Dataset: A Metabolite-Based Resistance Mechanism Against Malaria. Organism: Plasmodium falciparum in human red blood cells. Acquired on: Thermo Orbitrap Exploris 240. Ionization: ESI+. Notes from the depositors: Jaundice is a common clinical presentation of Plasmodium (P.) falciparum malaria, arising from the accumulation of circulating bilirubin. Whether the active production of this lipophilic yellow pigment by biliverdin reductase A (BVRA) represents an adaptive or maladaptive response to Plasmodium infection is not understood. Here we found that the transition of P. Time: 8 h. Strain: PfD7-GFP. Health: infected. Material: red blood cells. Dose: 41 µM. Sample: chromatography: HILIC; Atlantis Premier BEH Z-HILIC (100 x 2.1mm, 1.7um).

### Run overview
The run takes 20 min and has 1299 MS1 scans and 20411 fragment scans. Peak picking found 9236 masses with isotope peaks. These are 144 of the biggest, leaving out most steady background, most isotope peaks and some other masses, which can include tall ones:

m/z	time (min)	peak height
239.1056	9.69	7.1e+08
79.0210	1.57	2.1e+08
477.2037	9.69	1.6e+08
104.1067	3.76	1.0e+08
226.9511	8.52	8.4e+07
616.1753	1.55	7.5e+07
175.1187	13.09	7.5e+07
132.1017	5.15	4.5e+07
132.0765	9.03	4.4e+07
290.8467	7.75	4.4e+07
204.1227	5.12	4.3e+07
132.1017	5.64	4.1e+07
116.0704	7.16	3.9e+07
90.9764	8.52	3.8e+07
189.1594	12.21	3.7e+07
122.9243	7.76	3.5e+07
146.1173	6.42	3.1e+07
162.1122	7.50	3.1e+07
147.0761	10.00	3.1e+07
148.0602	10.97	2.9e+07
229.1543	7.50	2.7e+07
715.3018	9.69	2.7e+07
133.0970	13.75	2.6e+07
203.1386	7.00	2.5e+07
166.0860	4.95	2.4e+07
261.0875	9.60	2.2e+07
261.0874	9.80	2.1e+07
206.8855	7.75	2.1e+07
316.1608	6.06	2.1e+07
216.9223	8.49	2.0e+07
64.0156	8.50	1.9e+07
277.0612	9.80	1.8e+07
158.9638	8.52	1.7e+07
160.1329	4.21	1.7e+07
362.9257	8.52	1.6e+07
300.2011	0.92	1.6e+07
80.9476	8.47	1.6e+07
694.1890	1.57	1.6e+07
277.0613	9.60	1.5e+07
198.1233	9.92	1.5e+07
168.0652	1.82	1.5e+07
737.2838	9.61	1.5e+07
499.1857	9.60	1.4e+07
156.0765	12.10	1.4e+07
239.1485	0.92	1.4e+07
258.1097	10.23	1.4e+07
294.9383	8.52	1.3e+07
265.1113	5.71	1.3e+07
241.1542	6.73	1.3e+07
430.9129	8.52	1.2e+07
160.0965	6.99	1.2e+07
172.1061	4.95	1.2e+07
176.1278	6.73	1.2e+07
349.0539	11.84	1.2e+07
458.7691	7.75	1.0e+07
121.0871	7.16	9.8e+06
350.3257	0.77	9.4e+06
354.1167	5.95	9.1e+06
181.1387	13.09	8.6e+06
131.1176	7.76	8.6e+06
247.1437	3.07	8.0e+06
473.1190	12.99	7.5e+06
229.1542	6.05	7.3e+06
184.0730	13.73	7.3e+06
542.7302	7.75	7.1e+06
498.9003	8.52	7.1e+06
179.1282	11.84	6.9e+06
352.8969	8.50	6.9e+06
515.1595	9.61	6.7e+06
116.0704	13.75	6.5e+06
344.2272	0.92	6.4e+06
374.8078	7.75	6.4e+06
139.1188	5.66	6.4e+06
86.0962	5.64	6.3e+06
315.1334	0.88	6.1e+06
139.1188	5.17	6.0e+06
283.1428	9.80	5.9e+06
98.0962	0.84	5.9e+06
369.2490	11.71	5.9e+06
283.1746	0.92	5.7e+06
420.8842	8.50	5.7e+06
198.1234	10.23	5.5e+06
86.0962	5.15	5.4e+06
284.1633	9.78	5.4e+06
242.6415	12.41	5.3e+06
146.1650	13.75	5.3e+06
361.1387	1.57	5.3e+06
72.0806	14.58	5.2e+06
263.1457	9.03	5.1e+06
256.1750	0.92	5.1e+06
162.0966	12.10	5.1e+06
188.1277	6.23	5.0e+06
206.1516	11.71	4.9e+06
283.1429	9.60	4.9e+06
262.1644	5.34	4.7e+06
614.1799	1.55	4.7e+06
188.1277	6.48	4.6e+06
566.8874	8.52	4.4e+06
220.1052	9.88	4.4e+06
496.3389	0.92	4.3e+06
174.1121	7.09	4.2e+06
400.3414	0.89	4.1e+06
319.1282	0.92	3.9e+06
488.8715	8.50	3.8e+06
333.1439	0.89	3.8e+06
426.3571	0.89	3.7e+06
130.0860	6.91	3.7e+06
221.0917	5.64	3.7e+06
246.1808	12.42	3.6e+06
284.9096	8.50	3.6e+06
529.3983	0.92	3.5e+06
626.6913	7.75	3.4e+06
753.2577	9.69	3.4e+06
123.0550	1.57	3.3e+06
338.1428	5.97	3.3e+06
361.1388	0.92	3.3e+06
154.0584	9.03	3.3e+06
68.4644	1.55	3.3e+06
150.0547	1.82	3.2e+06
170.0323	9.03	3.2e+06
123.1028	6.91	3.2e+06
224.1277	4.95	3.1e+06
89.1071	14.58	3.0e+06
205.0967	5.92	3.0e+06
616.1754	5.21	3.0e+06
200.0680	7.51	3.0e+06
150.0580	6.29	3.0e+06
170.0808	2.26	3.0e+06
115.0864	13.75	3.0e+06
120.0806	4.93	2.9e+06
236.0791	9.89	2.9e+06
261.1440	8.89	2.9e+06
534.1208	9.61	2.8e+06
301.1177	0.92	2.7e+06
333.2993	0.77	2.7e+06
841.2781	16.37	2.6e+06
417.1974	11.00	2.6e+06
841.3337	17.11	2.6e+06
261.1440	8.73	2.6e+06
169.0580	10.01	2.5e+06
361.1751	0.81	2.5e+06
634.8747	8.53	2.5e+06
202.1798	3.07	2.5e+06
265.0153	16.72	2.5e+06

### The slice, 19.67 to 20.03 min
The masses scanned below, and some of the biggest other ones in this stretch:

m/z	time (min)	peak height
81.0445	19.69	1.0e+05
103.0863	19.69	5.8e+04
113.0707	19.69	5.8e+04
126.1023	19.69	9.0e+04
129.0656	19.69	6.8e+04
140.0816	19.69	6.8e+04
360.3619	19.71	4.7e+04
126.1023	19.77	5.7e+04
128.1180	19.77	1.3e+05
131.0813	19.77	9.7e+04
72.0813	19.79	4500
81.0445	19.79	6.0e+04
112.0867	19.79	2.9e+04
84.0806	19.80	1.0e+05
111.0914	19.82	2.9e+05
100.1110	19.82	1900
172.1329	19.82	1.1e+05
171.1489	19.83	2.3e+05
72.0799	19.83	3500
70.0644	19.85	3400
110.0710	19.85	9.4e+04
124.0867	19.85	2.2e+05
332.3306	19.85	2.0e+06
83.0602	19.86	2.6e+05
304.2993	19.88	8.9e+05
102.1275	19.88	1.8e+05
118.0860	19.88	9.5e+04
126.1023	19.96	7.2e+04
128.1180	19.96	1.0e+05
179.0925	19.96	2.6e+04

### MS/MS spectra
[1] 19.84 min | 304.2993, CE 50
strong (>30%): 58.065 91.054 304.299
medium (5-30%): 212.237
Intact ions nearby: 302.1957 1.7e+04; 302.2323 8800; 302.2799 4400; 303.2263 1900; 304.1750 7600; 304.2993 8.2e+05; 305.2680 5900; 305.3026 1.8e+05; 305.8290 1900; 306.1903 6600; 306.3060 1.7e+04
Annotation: The ion is C21H38N+. Likely class: Benzene and substituted derivatives.
Peaks:
- m/z 304.299 C21H38N+ (precursor)
- m/z 212.237 C14H30N+ (C7H8 lost)
- m/z 91.054 C7H7+
- m/z 58.065 C3H8N+

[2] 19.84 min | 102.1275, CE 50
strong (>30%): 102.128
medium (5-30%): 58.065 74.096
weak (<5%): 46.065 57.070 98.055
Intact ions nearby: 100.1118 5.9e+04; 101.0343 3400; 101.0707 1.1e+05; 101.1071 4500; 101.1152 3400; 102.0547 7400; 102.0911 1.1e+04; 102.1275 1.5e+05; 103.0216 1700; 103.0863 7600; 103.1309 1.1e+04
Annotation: The ion is C6H16N+. Likely class: Organonitrogen compounds.
Peaks:
- m/z 102.128 C6H16N+ (precursor)
- m/z 74.096 C4H12N+ (C2H4 lost)
- m/z 58.065 C3H8N+ (C3H8 lost)
- m/z 57.070 C4H9+ (C2H7N lost)
- m/z 46.065 C2H8N+ (C4H8 lost)

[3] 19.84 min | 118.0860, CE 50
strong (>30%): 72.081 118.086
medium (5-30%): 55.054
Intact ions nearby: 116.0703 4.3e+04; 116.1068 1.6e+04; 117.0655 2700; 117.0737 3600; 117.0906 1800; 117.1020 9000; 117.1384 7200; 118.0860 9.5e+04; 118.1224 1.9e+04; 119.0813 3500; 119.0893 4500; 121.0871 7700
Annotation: The ion is C5H12NO2+. Likely class: Carboxylic acids and derivatives.
Peaks:
- m/z 118.086 C5H12NO2+ (precursor)
- m/z 72.081 C4H10N+ (CH2O2 lost)
- m/z 55.054 C4H7+ (CH5NO2 lost)

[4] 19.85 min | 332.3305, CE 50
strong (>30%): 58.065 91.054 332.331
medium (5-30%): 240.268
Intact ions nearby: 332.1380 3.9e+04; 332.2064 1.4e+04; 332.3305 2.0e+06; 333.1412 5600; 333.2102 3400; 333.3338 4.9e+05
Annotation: Benzyl-dimethyl-tetradecylammonium, CCCCCCCCCCCCCC[N+](C)(C)Cc1ccccc1 or a close isomer (C23H42N, [M]+). Likely class: Benzene and substituted derivatives.
Peaks:
- m/z 332.331 C23H42N+ (precursor)
- m/z 240.268 C16H34N+ (C7H8 lost)
- m/z 91.054 C7H7+
- m/z 58.065 C3H8N+

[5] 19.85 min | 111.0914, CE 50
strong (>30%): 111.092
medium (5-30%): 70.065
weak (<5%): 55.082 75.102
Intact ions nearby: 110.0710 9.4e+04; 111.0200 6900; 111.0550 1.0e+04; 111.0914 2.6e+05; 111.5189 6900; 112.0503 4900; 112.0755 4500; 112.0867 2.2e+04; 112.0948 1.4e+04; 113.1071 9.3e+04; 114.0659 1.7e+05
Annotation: The ion is C6H11N2+.
Peaks:
- m/z 111.092 C6H11N2+ (precursor)
- m/z 70.065 C4H8N+ (C2H3N lost)

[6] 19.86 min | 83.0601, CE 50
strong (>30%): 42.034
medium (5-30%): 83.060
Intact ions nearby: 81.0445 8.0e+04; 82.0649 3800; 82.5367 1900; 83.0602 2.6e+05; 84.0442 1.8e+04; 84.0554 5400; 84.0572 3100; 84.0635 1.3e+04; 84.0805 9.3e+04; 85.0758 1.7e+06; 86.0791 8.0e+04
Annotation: The ion is C4H7N2+.
Peaks:
- m/z 83.060 C4H7N2+ (precursor)
- m/z 42.034 C2H4N+ (C2H3N lost)

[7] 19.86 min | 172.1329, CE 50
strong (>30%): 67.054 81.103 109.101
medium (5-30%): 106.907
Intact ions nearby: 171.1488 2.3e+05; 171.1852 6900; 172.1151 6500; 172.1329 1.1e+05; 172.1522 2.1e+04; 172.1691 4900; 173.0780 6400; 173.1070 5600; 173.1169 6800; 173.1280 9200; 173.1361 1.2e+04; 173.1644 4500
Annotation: The ion is C9H18NO2+.
Peaks:
- m/z 109.101 C8H13+ (CH5NO2 lost)
- m/z 67.054 C5H7+ (C4H11NO2 lost)

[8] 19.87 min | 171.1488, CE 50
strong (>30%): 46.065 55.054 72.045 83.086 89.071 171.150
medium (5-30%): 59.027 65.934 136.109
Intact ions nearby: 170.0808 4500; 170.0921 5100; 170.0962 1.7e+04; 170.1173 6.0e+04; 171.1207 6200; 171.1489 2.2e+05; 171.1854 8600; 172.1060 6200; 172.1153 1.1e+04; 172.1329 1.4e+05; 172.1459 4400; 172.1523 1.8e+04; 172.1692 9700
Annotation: Best structure, with high confidence: 3-Cyclohexyl-1,1-dimethylurea, CN(C)C(=O)NC1CCCCC1 (C9H18N2O, [M+H]+).
Candidates for C9H18N2O [M+H]+, with the chance of each:
- 3-Cyclohexyl-1,1-dimethylurea, CN(C)C(=O)NC1CCCCC1 0.91
- not listed 0.09
Peaks:
- m/z 171.150 C9H19N2O+ (precursor)
- m/z 89.071 C3H9N2O+ (C6H10 lost)
- m/z 83.086 C6H11+ (C3H8N2O lost)
- m/z 72.045 C3H6NO+ (C6H13N lost)
- m/z 55.054 C4H7+ (C5H12N2O lost)
- m/z 46.065 C2H8N+ (C7H11NO lost)

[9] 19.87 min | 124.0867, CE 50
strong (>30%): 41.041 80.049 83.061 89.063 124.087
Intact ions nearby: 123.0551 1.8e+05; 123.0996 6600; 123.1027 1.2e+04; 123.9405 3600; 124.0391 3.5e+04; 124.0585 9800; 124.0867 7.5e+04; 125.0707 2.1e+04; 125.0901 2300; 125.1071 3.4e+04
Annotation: The ion is C6H10N3+.
Peaks:
- m/z 124.087 C6H10N3+ (precursor)
- m/z 83.061 C4H7N2+ (C2H3N lost)
- m/z 80.049 C5H6N+ (CH4N2 lost)

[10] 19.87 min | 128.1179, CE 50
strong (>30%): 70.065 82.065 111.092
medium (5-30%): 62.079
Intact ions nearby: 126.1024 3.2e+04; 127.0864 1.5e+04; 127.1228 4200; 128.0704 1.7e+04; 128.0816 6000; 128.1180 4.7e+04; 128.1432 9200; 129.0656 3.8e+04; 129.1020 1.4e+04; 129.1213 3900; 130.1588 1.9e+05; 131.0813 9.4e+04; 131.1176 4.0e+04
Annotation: The ion is C6H14N3+.
Peaks:
- m/z 111.092 C6H11N2+ (NH3 lost)
- m/z 82.065 C5H8N+ (CH6N2 lost)
- m/z 70.065 C4H8N+ (C2H6N2 lost)

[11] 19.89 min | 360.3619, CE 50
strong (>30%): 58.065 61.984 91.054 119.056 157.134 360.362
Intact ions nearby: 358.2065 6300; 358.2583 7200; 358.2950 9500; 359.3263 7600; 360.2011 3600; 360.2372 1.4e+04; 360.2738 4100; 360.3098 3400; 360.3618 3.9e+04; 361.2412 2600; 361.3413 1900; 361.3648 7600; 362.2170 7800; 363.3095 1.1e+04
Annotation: The ion is C25H46N+. Likely class: Benzene and substituted derivatives.
Peaks:
- m/z 360.362 C25H46N+ (precursor)
- m/z 91.054 C7H7+
- m/z 58.065 C3H8N+

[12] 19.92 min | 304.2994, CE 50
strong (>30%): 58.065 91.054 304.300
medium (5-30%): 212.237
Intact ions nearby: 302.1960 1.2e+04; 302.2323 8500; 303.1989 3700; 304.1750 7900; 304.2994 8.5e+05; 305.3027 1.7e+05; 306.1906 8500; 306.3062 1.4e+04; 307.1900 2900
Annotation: The ion is C21H38N+. Likely class: Benzene and substituted derivatives.
Peaks:
- m/z 304.300 C21H38N+ (precursor)
- m/z 212.237 C14H30N+ (C7H8 lost)
- m/z 91.054 C7H7+
- m/z 58.065 C3H8N+

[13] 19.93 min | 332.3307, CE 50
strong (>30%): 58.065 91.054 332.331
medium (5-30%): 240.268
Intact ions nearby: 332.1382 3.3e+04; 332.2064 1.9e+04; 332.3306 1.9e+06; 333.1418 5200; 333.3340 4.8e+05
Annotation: Benzyl-dimethyl-tetradecylammonium, CCCCCCCCCCCCCC[N+](C)(C)Cc1ccccc1 or a close isomer (C23H42N, [M]+). Likely class: Benzene and substituted derivatives.
Peaks:
- m/z 332.331 C23H42N+ (precursor)
- m/z 240.268 C16H34N+ (C7H8 lost)
- m/z 91.054 C7H7+
- m/z 58.065 C3H8N+

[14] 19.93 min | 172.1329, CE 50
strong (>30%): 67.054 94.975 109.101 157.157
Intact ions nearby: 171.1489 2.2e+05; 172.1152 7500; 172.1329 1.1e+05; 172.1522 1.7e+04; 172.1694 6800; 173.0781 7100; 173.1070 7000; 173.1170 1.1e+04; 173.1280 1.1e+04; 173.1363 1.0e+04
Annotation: The ion is C9H18NO2+.
Peaks:
- m/z 109.101 C8H13+ (CH5NO2 lost)
- m/z 67.054 C5H7+ (C4H11NO2 lost)

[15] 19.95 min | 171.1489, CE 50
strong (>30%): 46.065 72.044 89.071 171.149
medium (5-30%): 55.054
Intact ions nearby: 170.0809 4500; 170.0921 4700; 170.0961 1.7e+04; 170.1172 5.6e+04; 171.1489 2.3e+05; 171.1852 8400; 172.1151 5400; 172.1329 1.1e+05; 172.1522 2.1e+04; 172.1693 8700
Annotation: Best structure, with high confidence: 3-Cyclohexyl-1,1-dimethylurea, CN(C)C(=O)NC1CCCCC1 (C9H18N2O, [M+H]+). Likely class: Organic carbonic acids and derivatives.
Candidates for C9H18N2O [M+H]+, with the chance of each:
- 3-Cyclohexyl-1,1-dimethylurea, CN(C)C(=O)NC1CCCCC1 0.92
- not listed 0.08
Peaks:
- m/z 171.149 C9H19N2O+ (precursor)
- m/z 89.071 C3H9N2O+ (C6H10 lost)
- m/z 72.044 C3H6NO+ (C6H13N lost)
- m/z 55.054 C4H7+ (C5H12N2O lost)
- m/z 46.065 C2H8N+ (C7H11NO lost)

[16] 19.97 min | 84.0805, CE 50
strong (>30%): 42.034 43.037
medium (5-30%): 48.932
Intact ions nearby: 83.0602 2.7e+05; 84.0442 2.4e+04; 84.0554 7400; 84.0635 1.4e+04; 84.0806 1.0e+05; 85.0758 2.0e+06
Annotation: The ion is C5H10N+. May be an in-source fragment.
Peaks:
- m/z 42.034 C2H4N+ (C3H6 lost)

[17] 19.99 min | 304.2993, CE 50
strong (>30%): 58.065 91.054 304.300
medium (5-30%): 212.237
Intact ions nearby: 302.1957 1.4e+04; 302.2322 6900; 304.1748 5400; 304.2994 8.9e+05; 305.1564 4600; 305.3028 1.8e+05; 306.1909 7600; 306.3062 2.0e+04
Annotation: Benzododecinium, CCCCCCCCCCCC[N+](C)(C)Cc1ccccc1 or a close isomer (C21H38N, [M]+). Likely class: Benzene and substituted derivatives.
Peaks:
- m/z 304.300 C21H38N+ (precursor)
- m/z 212.237 C14H30N+ (C7H8 lost)
- m/z 91.054 C7H7+
- m/z 58.065 C3H8N+

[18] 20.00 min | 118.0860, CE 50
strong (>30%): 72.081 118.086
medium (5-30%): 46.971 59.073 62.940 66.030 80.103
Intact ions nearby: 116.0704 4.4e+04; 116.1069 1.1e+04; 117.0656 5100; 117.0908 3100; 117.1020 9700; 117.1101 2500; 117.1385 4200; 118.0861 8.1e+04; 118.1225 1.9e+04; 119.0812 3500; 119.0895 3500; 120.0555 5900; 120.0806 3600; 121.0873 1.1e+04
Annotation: The ion is C5H12NO2+. Likely class: Carboxylic acids and derivatives.
Peaks:
- m/z 118.086 C5H12NO2+ (precursor)
- m/z 72.081 C4H10N+ (CH2O2 lost)

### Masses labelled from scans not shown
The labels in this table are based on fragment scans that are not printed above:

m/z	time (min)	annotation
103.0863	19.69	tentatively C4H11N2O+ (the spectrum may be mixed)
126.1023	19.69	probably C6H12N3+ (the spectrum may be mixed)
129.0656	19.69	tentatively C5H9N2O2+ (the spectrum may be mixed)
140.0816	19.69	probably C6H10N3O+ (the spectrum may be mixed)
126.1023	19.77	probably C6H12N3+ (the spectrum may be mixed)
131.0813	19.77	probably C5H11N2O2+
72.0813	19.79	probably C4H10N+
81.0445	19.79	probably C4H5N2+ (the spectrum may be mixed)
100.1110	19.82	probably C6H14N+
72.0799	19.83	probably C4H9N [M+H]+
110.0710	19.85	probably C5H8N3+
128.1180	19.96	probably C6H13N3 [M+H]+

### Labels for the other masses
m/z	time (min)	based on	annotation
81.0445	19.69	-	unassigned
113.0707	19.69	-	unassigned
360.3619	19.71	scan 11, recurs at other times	C25H46N+ (perhaps background, or a peak's tail)
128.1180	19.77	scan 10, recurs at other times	C6H14N3+ (perhaps background, or a peak's tail)
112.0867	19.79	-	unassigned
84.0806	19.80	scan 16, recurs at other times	C5H10N+ (perhaps background, or a peak's tail)
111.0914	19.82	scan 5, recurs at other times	C6H11N2+ (perhaps background, or a peak's tail)
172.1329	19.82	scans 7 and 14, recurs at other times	C9H18NO2+ (perhaps background, or a peak's tail)
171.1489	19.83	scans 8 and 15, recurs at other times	3-Cyclohexyl-1,1-dimethylurea, C9H18N2O [M+H]+ (perhaps background, or a peak's tail)
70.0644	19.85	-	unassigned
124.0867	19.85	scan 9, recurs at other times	C6H10N3+ (perhaps background, or a peak's tail)
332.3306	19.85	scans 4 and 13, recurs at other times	Benzyl-dimethyl-tetradecylammonium or an isomer, C23H42N [M]+, usually a lab contaminant (perhaps background, or a peak's tail)
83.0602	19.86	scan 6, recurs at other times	C4H7N2+ (perhaps background, or a peak's tail)
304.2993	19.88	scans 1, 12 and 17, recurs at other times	Benzododecinium or an isomer, C21H38N [M]+, usually a lab contaminant (perhaps background, or a peak's tail)
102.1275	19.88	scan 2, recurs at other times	C6H16N+ (perhaps background, or a peak's tail)
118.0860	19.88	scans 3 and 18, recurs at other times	C5H12NO2+ (perhaps background, or a peak's tail)
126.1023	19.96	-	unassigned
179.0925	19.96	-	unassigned